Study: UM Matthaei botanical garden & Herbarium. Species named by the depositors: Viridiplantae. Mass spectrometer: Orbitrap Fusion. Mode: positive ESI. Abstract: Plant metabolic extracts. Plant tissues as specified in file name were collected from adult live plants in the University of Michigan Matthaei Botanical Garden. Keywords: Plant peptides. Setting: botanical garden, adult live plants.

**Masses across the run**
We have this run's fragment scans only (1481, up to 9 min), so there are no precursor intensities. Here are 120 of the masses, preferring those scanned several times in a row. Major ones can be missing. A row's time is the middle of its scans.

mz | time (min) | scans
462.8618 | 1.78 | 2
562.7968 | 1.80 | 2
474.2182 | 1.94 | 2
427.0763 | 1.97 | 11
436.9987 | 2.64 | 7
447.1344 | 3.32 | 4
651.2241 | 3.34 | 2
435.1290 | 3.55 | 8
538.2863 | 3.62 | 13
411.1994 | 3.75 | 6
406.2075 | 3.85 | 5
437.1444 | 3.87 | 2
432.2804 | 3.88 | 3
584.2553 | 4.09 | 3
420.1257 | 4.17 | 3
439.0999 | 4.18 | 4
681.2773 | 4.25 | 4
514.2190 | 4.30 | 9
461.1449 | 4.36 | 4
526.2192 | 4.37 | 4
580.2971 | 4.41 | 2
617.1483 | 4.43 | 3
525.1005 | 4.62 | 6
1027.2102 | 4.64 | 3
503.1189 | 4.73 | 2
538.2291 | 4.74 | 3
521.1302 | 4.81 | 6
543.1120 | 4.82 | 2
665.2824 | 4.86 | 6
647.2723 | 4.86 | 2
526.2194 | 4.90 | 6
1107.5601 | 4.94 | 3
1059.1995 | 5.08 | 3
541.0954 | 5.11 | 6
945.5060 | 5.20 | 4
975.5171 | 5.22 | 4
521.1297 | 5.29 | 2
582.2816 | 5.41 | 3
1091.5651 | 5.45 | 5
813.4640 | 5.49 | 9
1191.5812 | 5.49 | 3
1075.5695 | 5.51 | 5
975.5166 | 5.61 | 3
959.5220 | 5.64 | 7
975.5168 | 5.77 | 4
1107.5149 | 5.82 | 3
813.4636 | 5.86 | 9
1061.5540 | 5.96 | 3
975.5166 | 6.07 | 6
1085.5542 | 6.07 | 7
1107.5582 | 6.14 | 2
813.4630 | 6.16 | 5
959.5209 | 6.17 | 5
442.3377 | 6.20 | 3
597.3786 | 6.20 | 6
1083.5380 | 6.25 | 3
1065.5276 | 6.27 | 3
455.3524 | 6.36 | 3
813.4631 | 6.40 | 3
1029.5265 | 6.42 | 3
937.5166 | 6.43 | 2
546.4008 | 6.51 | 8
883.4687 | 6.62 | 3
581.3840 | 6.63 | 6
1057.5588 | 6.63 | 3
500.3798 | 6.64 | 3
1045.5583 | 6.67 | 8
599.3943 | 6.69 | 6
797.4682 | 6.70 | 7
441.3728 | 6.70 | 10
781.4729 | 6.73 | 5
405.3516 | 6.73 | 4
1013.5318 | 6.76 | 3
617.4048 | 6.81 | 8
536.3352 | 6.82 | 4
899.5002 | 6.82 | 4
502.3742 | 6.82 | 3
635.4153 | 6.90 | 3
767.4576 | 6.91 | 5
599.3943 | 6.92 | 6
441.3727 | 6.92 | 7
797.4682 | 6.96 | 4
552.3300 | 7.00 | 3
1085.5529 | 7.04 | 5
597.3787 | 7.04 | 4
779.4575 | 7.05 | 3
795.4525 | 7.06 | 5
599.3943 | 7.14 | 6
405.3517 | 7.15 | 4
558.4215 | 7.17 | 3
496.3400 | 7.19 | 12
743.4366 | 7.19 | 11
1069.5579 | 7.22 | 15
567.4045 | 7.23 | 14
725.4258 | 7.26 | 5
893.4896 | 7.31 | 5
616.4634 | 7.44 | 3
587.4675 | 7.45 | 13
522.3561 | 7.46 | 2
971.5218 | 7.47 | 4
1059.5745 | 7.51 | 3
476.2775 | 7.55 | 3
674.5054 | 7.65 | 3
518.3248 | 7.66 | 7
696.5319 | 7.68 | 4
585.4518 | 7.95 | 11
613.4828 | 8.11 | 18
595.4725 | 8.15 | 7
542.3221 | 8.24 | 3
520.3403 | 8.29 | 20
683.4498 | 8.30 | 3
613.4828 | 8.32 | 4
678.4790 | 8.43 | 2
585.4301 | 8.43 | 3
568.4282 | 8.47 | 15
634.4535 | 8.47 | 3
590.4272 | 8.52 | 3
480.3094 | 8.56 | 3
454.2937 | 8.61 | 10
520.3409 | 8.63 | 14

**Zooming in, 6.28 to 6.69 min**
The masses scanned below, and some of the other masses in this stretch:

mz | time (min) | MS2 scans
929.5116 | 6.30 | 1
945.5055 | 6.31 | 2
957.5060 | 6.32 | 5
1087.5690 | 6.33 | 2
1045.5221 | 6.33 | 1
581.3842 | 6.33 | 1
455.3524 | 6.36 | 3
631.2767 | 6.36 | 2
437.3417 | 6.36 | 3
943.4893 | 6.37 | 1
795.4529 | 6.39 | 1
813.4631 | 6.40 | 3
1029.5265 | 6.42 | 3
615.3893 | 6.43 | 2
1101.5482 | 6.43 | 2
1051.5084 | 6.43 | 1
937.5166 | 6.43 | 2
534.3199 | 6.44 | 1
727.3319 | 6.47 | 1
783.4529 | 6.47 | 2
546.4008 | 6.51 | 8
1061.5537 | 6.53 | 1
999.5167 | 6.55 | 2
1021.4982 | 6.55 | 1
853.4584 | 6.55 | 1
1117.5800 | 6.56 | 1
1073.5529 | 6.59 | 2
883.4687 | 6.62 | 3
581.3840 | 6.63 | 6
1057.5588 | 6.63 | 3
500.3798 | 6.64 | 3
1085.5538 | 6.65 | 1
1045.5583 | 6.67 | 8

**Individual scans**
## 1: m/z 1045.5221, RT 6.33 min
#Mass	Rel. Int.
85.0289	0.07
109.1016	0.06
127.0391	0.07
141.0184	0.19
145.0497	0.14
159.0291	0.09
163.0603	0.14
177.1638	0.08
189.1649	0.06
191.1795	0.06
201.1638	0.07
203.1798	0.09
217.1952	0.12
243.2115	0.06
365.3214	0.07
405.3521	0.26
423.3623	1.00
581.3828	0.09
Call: Likely formula C51H80O22 ([M+H]+, ion C51H81O22+).
Fragment ions:
- 85.0289: C4H5O2+
- 109.1016: C8H13+
- 127.0391: C6H7O3+
- 141.0184: C6H5O4+
- 145.0497: C6H9O4+
- 159.0291: C6H7O5+
- 163.0603: C6H11O5+
- 177.1638: C13H21+
- 189.1649: C14H21+
- 191.1795: C14H23+
- 203.1798: C15H23+
- 217.1952: C16H25+
- 243.2115: C18H27+
- 365.3214: C27H41+
- 405.3521: C30H45+
- 423.3623: C30H47O+
- 581.3828: C36H53O6+

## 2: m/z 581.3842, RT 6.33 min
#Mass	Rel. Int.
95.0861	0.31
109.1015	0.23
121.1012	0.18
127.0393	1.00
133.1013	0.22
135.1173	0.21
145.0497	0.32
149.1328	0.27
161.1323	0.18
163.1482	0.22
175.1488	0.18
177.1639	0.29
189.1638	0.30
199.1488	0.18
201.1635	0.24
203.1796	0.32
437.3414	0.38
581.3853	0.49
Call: The ion is C36H53O6+. Likely class: Prenol lipids.
Fragment ions:
- 95.0861: C7H11+
- 109.1015: C8H13+
- 121.1012: C9H13+
- 127.0393: C6H7O3+
- 133.1013: C10H13+
- 145.0497: C6H9O4+
- 161.1323: C12H17+
- 163.1482: C12H19+
- 175.1488: C13H19+
- 177.1639: C13H21+
- 189.1638: C14H21+
- 199.1488: C15H19+
- 203.1796: C15H23+
- 437.3414: C30H45O2+ (C6H8O4 lost)
- 581.3853: precursor

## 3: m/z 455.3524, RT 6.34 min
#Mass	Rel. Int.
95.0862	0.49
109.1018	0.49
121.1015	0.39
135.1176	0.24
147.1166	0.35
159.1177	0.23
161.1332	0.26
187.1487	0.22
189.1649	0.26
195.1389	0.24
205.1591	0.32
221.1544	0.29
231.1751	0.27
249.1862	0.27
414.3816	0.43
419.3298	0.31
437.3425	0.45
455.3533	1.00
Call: The ion is C30H47O3+. Possibly formed in the source.
Fragment ions:
- 95.0862: C7H11+
- 109.1018: C8H13+
- 121.1015: C9H13+
- 147.1166: C11H15+
- 159.1177: C12H15+
- 161.1332: C12H17+
- 187.1487: C14H19+
- 189.1649: C14H21+
- 195.1389: C12H19O2+
- 205.1591: C14H21O+
- 221.1544: C14H21O2+
- 231.1751: C16H23O+
- 249.1862: C16H25O2+
- 437.3425: C30H45O2+ (H2O lost)
- 455.3533: precursor

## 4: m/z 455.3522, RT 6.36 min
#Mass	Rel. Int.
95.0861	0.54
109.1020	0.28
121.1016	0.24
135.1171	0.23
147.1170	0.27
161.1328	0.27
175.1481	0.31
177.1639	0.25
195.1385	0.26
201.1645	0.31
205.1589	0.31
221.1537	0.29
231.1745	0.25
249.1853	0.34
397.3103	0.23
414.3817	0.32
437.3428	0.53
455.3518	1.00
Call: The ion is C30H47O3+. Possibly formed in the source.
Fragment ions:
- 95.0861: C7H11+
- 109.1020: C8H13+
- 121.1016: C9H13+
- 147.1170: C11H15+
- 161.1328: C12H17+
- 175.1481: C13H19+
- 177.1639: C13H21+
- 195.1385: C12H19O2+
- 205.1589: C14H21O+
- 221.1537: C14H21O2+
- 231.1745: C16H23O+
- 249.1853: C16H25O2+
- 397.3103: C27H41O2+ (C3H6O lost)
- 437.3428: C30H45O2+ (H2O lost)
- 455.3518: precursor

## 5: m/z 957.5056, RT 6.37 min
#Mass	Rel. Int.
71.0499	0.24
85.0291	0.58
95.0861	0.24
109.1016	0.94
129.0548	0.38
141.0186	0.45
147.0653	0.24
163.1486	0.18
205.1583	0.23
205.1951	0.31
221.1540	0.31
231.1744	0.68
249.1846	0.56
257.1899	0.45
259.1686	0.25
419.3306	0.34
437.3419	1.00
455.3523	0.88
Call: Tentatively CC1OC(OC2C(OC3C(OC4CCC5(C)C(CCC6(C)C5CC=C5C7CC(C)(C)CC(O)C7(C=O)CCC56C)C4(C)CO)OC(C(=O)O)C(O)C3O)OC(CO)C(O)C2O)C(O)C(O)C1O or a related isomer (C48H76O19, [M+H]+).
Fragment ions:
- 71.0499: C4H7O+
- 85.0291: C4H5O2+
- 95.0861: C7H11+
- 109.1016: C8H13+
- 129.0548: C6H9O3+
- 141.0186: C6H5O4+
- 147.0653: C6H11O4+
- 163.1486: C12H19+
- 205.1951: C15H25+
- 221.1540: C14H21O2+
- 231.1744: C16H23O+
- 249.1846: C16H25O2+
- 257.1899: C18H25O+
- 419.3306: C30H43O+
- 437.3419: C30H45O2+
- 455.3523: C30H47O3+

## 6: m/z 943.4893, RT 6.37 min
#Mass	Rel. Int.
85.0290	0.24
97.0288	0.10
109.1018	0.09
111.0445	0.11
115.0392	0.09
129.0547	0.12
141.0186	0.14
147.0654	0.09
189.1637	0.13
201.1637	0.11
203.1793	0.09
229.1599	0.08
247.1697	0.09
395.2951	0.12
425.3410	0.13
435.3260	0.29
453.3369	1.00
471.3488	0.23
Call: Likely formula C47H74O19 ([M+H]+, ion C47H75O19+).
Fragment ions:
- 85.0290: C4H5O2+
- 97.0288: C5H5O2+
- 109.1018: C8H13+
- 111.0445: C6H7O2+
- 115.0392: C5H7O3+
- 129.0547: C6H9O3+
- 141.0186: C6H5O4+
- 147.0654: C6H11O4+
- 189.1637: C14H21+
- 203.1793: C15H23+
- 229.1599: C16H21O+
- 247.1697: C16H23O2+
- 395.2951: C27H39O2+
- 425.3410: C29H45O2+
- 435.3260: C30H43O2+
- 453.3369: C30H45O3+
- 471.3488: C30H47O4+

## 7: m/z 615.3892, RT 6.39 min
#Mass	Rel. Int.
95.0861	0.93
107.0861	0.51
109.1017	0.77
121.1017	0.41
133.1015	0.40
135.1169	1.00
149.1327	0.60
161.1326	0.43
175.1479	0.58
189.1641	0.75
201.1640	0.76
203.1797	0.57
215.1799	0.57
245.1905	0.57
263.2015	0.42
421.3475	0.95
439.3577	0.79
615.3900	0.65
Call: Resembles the [M+H]+ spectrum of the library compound (CC(=O)OCC1(C)C(OC(C)=O)CCC2(C)CC3CCC4=C(CC(=O)C5C4(C)CCC(OC(C)=O)C5(C)C)CC3(C)CC21, m/z 599.3942); the precursor differs by +O. Ion C36H55O8+, neutral C36H54O8. Probably an extra oxygen (hydroxylated or oxidized form); the site is not known. The scaffold is a hypothesis.
Fragment ions:
- 95.0861: C7H11+
- 107.0861: C8H11+
- 109.1017: C8H13+
- 121.1017: C9H13+
- 133.1015: C10H13+
- 161.1326: C12H17+
- 175.1479: C13H19+
- 189.1641: C14H21+
- 203.1797: C15H23+
- 215.1799: C16H23+
- 245.1905: C17H25O+
- 263.2015: C17H27O2+
- 421.3475: C30H45O+ (C6H10O7 lost)
- 439.3577: C30H47O2+ (C6H8O6 lost)
- 615.3900: precursor

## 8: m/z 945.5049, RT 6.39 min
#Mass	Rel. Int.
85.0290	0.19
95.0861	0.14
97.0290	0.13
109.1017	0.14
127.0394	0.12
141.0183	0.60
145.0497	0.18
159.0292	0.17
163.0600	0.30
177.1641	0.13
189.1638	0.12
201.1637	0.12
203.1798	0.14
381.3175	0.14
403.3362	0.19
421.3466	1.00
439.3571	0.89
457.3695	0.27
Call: Likely formula C47H76O19 ([M+H]+, ion C47H77O19+).
Chance of each structure for C47H76O19 [M+H]+:
- Kudzusaponin SA2, CC1(C)CC2C3=CCC4C5(C)CCC(OC6OC(C(=O)O)C(O)C(O)C6OC6OC(CO)C(O)C(O)C6O)C(C)(CO)C5CCC4(C)C3(C)CCC2(C)C(OC2OCC(O)C(O)C2O)C1O (0.25)
- CC1(C)CC2C3=CCC4C5(C)CCC(OC6OC(C(=O)O)C(O)C(O)C6O)C(C)(CO)C5CCC4(C)C3(C)CCC2(C)C(OC2OCC(O)C(OC3OC(CO)C(O)C(O)C3O)C2O)C1O (0.04)
- something else (0.71)
Fragment ions:
- 85.0290: C4H5O2+
- 95.0861: C7H11+
- 97.0290: C5H5O2+
- 109.1017: C8H13+
- 127.0394: C6H7O3+
- 141.0183: C6H5O4+
- 145.0497: C6H9O4+
- 159.0292: C6H7O5+
- 163.0600: C6H11O5+
- 177.1641: C13H21+
- 189.1638: C14H21+
- 203.1798: C15H23+
- 381.3175: C27H41O+
- 403.3362: C30H43+
- 421.3466: C30H45O+
- 439.3571: C30H47O2+
- 457.3695: C30H49O3+

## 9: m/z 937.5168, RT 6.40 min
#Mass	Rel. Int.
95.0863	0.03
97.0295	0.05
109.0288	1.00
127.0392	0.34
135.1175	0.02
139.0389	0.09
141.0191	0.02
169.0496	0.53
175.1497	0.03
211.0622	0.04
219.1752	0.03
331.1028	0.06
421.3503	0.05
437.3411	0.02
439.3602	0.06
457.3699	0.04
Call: The ion is C49H77O17+.
Fragment ions:
- 97.0295: C5H5O2+
- 109.0288: C6H5O2+
- 127.0392: C6H7O3+
- 139.0389: C7H7O3+
- 169.0496: C8H9O4+
- 331.1028: C14H19O9+
- 439.3602: C30H47O2+

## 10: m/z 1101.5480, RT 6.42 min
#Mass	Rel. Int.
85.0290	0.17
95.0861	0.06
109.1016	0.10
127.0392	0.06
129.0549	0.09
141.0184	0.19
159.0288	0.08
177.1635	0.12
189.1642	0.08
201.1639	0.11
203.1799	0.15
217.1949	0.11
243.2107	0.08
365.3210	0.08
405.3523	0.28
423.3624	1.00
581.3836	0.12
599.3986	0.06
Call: The ion is C54H85O23+. Likely class: Prenol lipids.
Fragment ions:
- 85.0290: C4H5O2+
- 95.0861: C7H11+
- 109.1016: C8H13+
- 127.0392: C6H7O3+
- 129.0549: C6H9O3+
- 141.0184: C6H5O4+
- 159.0288: C6H7O5+
- 177.1635: C13H21+
- 189.1642: C14H21+
- 203.1799: C15H23+
- 217.1949: C16H25+
- 243.2107: C18H27+
- 365.3210: C27H41+
- 405.3523: C30H45+
- 423.3624: C30H47O+

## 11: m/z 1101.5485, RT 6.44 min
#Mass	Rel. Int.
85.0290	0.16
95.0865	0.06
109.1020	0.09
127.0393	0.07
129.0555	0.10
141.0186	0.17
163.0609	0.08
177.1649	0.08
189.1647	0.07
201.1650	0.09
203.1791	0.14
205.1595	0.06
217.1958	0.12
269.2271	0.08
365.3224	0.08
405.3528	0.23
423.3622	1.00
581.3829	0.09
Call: The ion is C54H85O23+. Likely class: Prenol lipids.
Fragment ions:
- 85.0290: C4H5O2+
- 95.0865: C7H11+
- 109.1020: C8H13+
- 127.0393: C6H7O3+
- 129.0555: C6H9O3+
- 141.0186: C6H5O4+
- 163.0609: C6H11O5+
- 177.1649: C13H21+
- 189.1647: C14H21+
- 205.1595: C14H21O+
- 217.1958: C16H25+
- 269.2271: C20H29+
- 365.3224: C27H41+
- 405.3528: C30H45+
- 423.3622: C30H47O+

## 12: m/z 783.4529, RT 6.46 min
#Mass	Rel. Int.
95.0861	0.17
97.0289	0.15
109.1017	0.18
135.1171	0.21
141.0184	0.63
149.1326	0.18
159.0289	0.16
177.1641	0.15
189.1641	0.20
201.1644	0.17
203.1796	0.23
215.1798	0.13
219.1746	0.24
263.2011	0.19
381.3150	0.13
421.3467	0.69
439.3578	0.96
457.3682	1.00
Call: Likely formula C41H66O14 ([M+H]+, ion C41H67O14+).
Fragment ions:
- 95.0861: C7H11+
- 97.0289: C5H5O2+
- 109.1017: C8H13+
- 141.0184: C6H5O4+
- 159.0289: C6H7O5+
- 177.1641: C13H21+
- 189.1641: C14H21+
- 203.1796: C15H23+
- 215.1798: C16H23+
- 219.1746: C15H23O+
- 263.2011: C17H27O2+
- 381.3150: C27H41O+
- 421.3467: C30H45O+
- 439.3578: C30H47O2+
- 457.3682: C30H49O3+

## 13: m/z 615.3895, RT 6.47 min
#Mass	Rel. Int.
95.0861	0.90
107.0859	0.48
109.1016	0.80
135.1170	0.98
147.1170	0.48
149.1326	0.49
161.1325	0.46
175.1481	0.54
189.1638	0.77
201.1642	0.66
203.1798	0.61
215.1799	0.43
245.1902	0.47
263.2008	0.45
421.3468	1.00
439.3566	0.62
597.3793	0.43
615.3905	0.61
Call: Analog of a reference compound (CC(=O)OCC1(C)C(OC(C)=O)CCC2(C)CC3CCC4C(=CC(=O)C5C(C)(C)C(OC(C)=O)CCC45C)CC3(C)CC21); mass difference +15.9949, +O. Formula C36H54O8, [M+H]+. Probably an extra oxygen (hydroxylated or oxidized form); the site is not known. The scaffold is a hypothesis.
Fragment ions:
- 95.0861: C7H11+
- 107.0859: C8H11+
- 109.1016: C8H13+
- 147.1170: C11H15+
- 161.1325: C12H17+
- 175.1481: C13H19+
- 189.1638: C14H21+
- 203.1798: C15H23+
- 215.1799: C16H23+
- 245.1902: C17H25O+
- 263.2008: C17H27O2+
- 421.3468: C30H45O+ (C6H10O7 lost)
- 439.3566: C30H47O2+ (C6H8O6 lost)
- 597.3793: C36H53O7+ (H2O lost)
- 615.3905: precursor

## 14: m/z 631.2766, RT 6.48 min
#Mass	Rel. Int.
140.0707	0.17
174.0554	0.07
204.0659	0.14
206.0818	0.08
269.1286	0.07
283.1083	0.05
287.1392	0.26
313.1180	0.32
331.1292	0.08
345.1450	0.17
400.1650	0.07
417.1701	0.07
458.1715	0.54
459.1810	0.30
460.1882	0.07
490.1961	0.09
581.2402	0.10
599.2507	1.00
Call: Likely formula C34H38N4O8 ([M+H]+, ion C34H39N4O8+). Likely class: Tetrapyrroles and derivatives.
Chance of each structure for C34H38N4O8 [M+H]+:
- C=CC1=C(C)C(=Cc2[nH]c(C3c4[nH]c(CC5NC(=O)C(C)=C5CCO)c(C)c4C(=O)C3C(=O)OC)c(CCC(=O)O)c2C)NC1=O (0.52)
- C=CC1=C(C)C(c2[nH]c(C3c4[nH]c(Cc5[nH]c(C=O)c(C)c5CCO)c(C)c4C(=O)C3C(=O)OC)c(CCC(=O)O)c2C)NC1=O (0.04)
- something else (0.44)
Fragment ions:
- 140.0707: C7H10NO2+
- 174.0554: C10H8NO2+
- 204.0659: C11H10NO3+
- 206.0818: C11H12NO3+
- 269.1286: C16H17N2O2+
- 283.1083: C16H15N2O3+
- 287.1392: C16H19N2O3+
- 313.1180: C17H17N2O4+
- 331.1292: C17H19N2O5+
- 345.1450: C18H21N2O5+
- 400.1650: C24H22N3O3+
- 417.1701: C26H25O5+
- 458.1715: C26H24N3O5+ (C8H15NO3 lost)
- 459.1810: C28H27O6+ (C6H12N4O2 lost)
- 460.1882: C26H26N3O5+ (C8H13NO3 lost)
- 581.2402: C33H33N4O6+
- 599.2507: C33H35N4O7+ (CH4O lost)

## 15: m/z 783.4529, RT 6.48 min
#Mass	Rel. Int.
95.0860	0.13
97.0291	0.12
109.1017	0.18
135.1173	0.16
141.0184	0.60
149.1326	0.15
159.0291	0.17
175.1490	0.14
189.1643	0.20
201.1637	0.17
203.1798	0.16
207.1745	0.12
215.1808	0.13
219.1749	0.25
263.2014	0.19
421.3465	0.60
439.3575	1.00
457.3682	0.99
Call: Likely formula C41H66O14 ([M+H]+, ion C41H67O14+).
Fragment ions:
- 95.0860: C7H11+
- 97.0291: C5H5O2+
- 109.1017: C8H13+
- 141.0184: C6H5O4+
- 159.0291: C6H7O5+
- 175.1490: C13H19+
- 189.1643: C14H21+
- 203.1798: C15H23+
- 207.1745: C14H23O+
- 215.1808: C16H23+
- 219.1749: C15H23O+
- 263.2014: C17H27O2+
- 421.3465: C30H45O+
- 439.3575: C30H47O2+
- 457.3682: C30H49O3+

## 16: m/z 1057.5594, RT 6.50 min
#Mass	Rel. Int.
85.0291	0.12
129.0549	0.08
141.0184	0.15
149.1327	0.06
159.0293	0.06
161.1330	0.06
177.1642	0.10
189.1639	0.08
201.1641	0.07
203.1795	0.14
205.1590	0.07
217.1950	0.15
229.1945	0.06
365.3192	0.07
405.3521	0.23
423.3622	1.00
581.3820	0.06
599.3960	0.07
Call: The ion is C53H85O21+.
Fragment ions:
- 85.0291: C4H5O2+
- 129.0549: C6H9O3+
- 141.0184: C6H5O4+
- 159.0293: C6H7O5+
- 161.1330: C12H17+
- 177.1642: C13H21+
- 189.1639: C14H21+
- 203.1795: C15H23+
- 205.1590: C14H21O+
- 217.1950: C16H25+
- 405.3521: C30H45+
- 423.3622: C30H47O+
- 599.3960: C36H55O7+

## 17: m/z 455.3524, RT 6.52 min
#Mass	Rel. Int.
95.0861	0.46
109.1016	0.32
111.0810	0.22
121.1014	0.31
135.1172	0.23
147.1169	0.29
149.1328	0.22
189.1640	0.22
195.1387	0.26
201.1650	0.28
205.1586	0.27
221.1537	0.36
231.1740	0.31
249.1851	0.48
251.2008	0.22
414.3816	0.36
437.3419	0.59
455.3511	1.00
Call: The ion is C30H47O3+. Possibly formed in the source.
Fragment ions:
- 95.0861: C7H11+
- 109.1016: C8H13+
- 111.0810: C7H11O+
- 121.1014: C9H13+
- 147.1169: C11H15+
- 189.1640: C14H21+
- 195.1387: C12H19O2+
- 205.1586: C14H21O+
- 221.1537: C14H21O2+
- 231.1740: C16H23O+
- 249.1851: C16H25O2+
- 251.2008: C16H27O2+
- 437.3419: C30H45O2+ (H2O lost)
- 455.3511: precursor

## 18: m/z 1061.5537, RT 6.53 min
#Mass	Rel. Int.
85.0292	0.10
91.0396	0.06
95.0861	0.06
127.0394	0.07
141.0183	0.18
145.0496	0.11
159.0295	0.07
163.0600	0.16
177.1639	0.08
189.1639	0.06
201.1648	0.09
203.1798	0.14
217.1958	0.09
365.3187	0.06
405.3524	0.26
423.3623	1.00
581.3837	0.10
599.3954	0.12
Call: Likely formula C52H84O22 ([M+H]+, ion C52H85O22+).
Fragment ions:
- 85.0292: C4H5O2+
- 91.0396: C3H7O3+
- 95.0861: C7H11+
- 127.0394: C6H7O3+
- 141.0183: C6H5O4+
- 145.0496: C6H9O4+
- 159.0295: C6H7O5+
- 163.0600: C6H11O5+
- 177.1639: C13H21+
- 189.1639: C14H21+
- 203.1798: C15H23+
- 217.1958: C16H25+
- 405.3524: C30H45+
- 423.3623: C30H47O+
- 599.3954: C36H55O7+

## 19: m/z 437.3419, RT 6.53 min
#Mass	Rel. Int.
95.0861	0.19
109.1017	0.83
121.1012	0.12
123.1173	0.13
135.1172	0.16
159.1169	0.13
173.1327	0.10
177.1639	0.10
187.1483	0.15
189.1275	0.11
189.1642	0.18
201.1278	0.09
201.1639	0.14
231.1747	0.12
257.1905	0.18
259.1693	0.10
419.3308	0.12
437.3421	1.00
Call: The ion is C30H45O2+. Possibly formed in the source.
Fragment ions:
- 95.0861: C7H11+
- 109.1017: C8H13+
- 121.1012: C9H13+
- 123.1173: C9H15+
- 159.1169: C12H15+
- 173.1327: C13H17+
- 177.1639: C13H21+
- 187.1483: C14H19+
- 189.1275: C13H17O+
- 189.1642: C14H21+
- 201.1278: C14H17O+
- 231.1747: C16H23O+
- 257.1905: C18H25O+ (C12H20O lost)
- 259.1693: C17H23O2+ (C13H22 lost)
- 419.3308: C30H43O+ (H2O lost)
- 437.3421: precursor

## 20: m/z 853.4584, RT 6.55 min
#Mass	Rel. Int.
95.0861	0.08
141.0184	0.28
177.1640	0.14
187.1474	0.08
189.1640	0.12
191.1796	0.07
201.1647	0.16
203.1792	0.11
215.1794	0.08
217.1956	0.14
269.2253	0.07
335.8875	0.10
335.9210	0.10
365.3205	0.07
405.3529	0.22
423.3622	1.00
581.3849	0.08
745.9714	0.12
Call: The ion is C44H69O16+.
Fragment ions:
- 95.0861: C7H11+
- 141.0184: C6H5O4+
- 177.1640: C13H21+
- 189.1640: C14H21+
- 191.1796: C14H23+
- 203.1792: C15H23+
- 215.1794: C16H23+
- 217.1956: C16H25+
- 365.3205: C27H41+
- 405.3529: C30H45+
- 423.3622: C30H47O+
- 581.3849: C36H53O6+

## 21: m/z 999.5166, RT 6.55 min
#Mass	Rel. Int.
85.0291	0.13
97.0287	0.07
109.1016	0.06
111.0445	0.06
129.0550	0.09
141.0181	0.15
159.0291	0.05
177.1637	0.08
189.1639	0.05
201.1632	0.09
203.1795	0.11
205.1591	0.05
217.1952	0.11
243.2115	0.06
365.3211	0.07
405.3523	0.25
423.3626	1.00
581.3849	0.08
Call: Likely formula C50H78O20 ([M+H]+, ion C50H79O20+).
Fragment ions:
- 85.0291: C4H5O2+
- 97.0287: C5H5O2+
- 109.1016: C8H13+
- 111.0445: C6H7O2+
- 129.0550: C6H9O3+
- 141.0181: C6H5O4+
- 159.0291: C6H7O5+
- 177.1637: C13H21+
- 189.1639: C14H21+
- 203.1795: C15H23+
- 205.1591: C14H21O+
- 217.1952: C16H25+
- 243.2115: C18H27+
- 365.3211: C27H41+
- 405.3523: C30H45+
- 423.3626: C30H47O+
- 581.3849: C36H53O6+

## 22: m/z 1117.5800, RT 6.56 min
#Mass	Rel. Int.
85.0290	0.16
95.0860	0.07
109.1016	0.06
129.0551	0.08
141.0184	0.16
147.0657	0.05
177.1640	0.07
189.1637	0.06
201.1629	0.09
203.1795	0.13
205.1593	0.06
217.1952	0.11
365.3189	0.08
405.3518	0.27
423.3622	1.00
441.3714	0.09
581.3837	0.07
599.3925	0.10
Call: Likely formula C55H88O23 ([M+H]+, ion C55H89O23+).
Fragment ions:
- 85.0290: C4H5O2+
- 95.0860: C7H11+
- 109.1016: C8H13+
- 129.0551: C6H9O3+
- 141.0184: C6H5O4+
- 147.0657: C6H11O4+
- 177.1640: C13H21+
- 189.1637: C14H21+
- 203.1795: C15H23+
- 205.1593: C14H21O+
- 217.1952: C16H25+
- 405.3518: C30H45+
- 423.3622: C30H47O+

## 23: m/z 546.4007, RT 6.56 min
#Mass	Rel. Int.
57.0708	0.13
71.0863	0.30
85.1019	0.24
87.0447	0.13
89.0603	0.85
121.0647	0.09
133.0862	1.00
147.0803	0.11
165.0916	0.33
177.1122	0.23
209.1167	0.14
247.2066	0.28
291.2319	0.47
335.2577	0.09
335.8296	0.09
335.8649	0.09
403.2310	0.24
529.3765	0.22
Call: Tentatively CCCCCCCCCc1ccc(OCCOCCOCCOCCOCCOCCOCCO)cc1 or a related isomer (C29H52O8, [M+NH4]+). Likely class: Benzene and substituted derivatives.
Chance of each structure for C29H52O8 [M+NH4]+:
- CCCCCCCCCc1ccc(OCCOCCOCCOCCOCCOCCOCCO)cc1 (0.22)
- CCCCCCC(C)(C)c1ccc(OCCOCCOCCOCCOCCOCCOCCO)cc1 (0.18)
- something else (0.60)
Fragment ions:
- 57.0708: C4H9+
- 71.0863: C5H11+
- 85.1019: C6H13+
- 87.0447: C4H7O2+
- 121.0647: C8H9O+
- 147.0803: C10H11O+
- 165.0916: C10H13O2+
- 247.2066: C17H27O+
- 291.2319: C19H31O2+
- 529.3765: C29H53O8+ (NH3 lost)

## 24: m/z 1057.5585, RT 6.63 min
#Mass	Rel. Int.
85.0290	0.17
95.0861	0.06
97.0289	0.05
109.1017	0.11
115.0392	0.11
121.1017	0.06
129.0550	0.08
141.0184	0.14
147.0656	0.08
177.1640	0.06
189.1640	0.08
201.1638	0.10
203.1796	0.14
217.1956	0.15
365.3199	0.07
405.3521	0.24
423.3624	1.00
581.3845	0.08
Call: The ion is C53H85O21+.
Fragment ions:
- 85.0290: C4H5O2+
- 95.0861: C7H11+
- 97.0289: C5H5O2+
- 109.1017: C8H13+
- 115.0392: C5H7O3+
- 121.1017: C9H13+
- 129.0550: C6H9O3+
- 141.0184: C6H5O4+
- 147.0656: C6H11O4+
- 177.1640: C13H21+
- 189.1640: C14H21+
- 203.1796: C15H23+
- 217.1956: C16H25+
- 365.3199: C27H41+
- 405.3521: C30H45+
- 423.3624: C30H47O+

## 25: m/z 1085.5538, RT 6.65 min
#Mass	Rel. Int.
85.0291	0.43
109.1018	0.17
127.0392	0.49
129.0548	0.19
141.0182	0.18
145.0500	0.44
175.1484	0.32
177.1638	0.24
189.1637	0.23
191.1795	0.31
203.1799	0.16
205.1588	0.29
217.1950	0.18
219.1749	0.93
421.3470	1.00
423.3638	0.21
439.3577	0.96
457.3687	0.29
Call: The ion is C54H85O22+. Likely class: Prenol lipids.
Fragment ions:
- 85.0291: C4H5O2+
- 109.1018: C8H13+
- 127.0392: C6H7O3+
- 129.0548: C6H9O3+
- 141.0182: C6H5O4+
- 145.0500: C6H9O4+
- 175.1484: C13H19+
- 177.1638: C13H21+
- 189.1637: C14H21+
- 191.1795: C14H23+
- 203.1799: C15H23+
- 205.1588: C14H21O+
- 217.1950: C16H25+
- 219.1749: C15H23O+
- 421.3470: C30H45O+
- 423.3638: C30H47O+
- 439.3577: C30H47O2+
- 457.3687: C30H49O3+

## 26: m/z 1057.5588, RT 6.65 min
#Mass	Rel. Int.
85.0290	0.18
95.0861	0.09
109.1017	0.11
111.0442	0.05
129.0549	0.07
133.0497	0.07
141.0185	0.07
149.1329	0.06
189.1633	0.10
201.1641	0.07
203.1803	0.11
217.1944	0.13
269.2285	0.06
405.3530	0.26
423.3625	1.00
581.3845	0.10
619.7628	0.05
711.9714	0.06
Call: The ion is C53H85O21+.
Fragment ions:
- 85.0290: C4H5O2+
- 95.0861: C7H11+
- 109.1017: C8H13+
- 111.0442: C6H7O2+
- 129.0549: C6H9O3+
- 133.0497: C5H9O4+
- 141.0185: C6H5O4+
- 203.1803: C15H23+
- 269.2285: C20H29+
- 405.3530: C30H45+
- 423.3625: C30H47O+

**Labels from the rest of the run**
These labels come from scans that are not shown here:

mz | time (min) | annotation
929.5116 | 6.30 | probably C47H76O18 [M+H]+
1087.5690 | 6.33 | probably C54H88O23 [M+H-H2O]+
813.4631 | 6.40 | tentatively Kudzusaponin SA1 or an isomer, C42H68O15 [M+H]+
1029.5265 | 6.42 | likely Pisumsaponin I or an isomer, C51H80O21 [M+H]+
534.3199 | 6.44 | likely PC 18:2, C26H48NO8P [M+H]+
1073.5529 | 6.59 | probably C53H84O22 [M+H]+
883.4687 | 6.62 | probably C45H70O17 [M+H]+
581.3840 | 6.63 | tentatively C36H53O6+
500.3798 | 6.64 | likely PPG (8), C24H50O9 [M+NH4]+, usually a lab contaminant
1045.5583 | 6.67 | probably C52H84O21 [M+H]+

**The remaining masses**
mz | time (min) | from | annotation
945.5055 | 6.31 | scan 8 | probably C47H76O19 [M+H]+
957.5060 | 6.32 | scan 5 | tentatively CC1OC(OC2C(OC3C(OC4CCC5(C)C(CCC6(C)C5CC=C5C7CC(C)(C)CC(O)C7(C=O)CCC56C)C4(C)CO)OC(C(=O)O)C(O)C3O)OC(CO)C(O)C2O)C(O)C(O)C1O or an isomer, C48H76O19 [M+H]+
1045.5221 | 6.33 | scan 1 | probably C51H80O22 [M+H]+
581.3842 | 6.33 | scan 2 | C36H53O6+
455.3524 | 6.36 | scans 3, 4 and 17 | C30H47O3+
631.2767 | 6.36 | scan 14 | probably C34H38N4O8 [M+H]+
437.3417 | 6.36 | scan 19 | C30H45O2+
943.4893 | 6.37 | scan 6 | probably C47H74O19 [M+H]+
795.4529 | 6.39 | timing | probably [M+H-H2O]+ of the molecule that gives 813.4631 (tentatively Kudzusaponin SA1 or an isomer)
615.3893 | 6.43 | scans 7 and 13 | probably C36H54O8 [M+H]+
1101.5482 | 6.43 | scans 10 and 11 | C54H85O23+
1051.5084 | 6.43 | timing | probably [M+Na]+ of the molecule that gives 1029.5265 (likely Pisumsaponin I or an isomer)
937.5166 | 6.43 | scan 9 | C49H77O17+
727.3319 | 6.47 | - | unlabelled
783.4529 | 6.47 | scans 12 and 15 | probably C41H66O14 [M+H]+
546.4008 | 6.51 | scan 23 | tentatively CCCCCCCCCc1ccc(OCCOCCOCCOCCOCCOCCOCCO)cc1 or an isomer, C29H52O8 [M+NH4]+, usually a lab contaminant
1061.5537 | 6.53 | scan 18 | probably C52H84O22 [M+H]+
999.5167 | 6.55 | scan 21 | probably C50H78O20 [M+H]+
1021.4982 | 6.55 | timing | probably [M+Na]+ of the molecule that gives 999.5167 (C50H78O20)
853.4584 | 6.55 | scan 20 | C44H69O16+
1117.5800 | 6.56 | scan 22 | probably C55H88O23 [M+H]+
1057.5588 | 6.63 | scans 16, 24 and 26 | C53H85O21+
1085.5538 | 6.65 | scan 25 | C54H85O22+

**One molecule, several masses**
- At 6.40 min, 2 masses probably come from one molecule, tentatively Kudzusaponin SA1 or an isomer (C42H68O15): 813.4631 [M+H]+ and 795.4529 [M+H-H2O]+.
- At 6.42 min, 2 masses probably come from one molecule, likely Pisumsaponin I or an isomer (C51H80O21): 1029.5265 [M+H]+ and 1051.5084 [M+Na]+.
- At 6.55 min, 2 masses probably come from one molecule, C50H78O20: 999.5167 [M+H]+ and 1021.4982 [M+Na]+.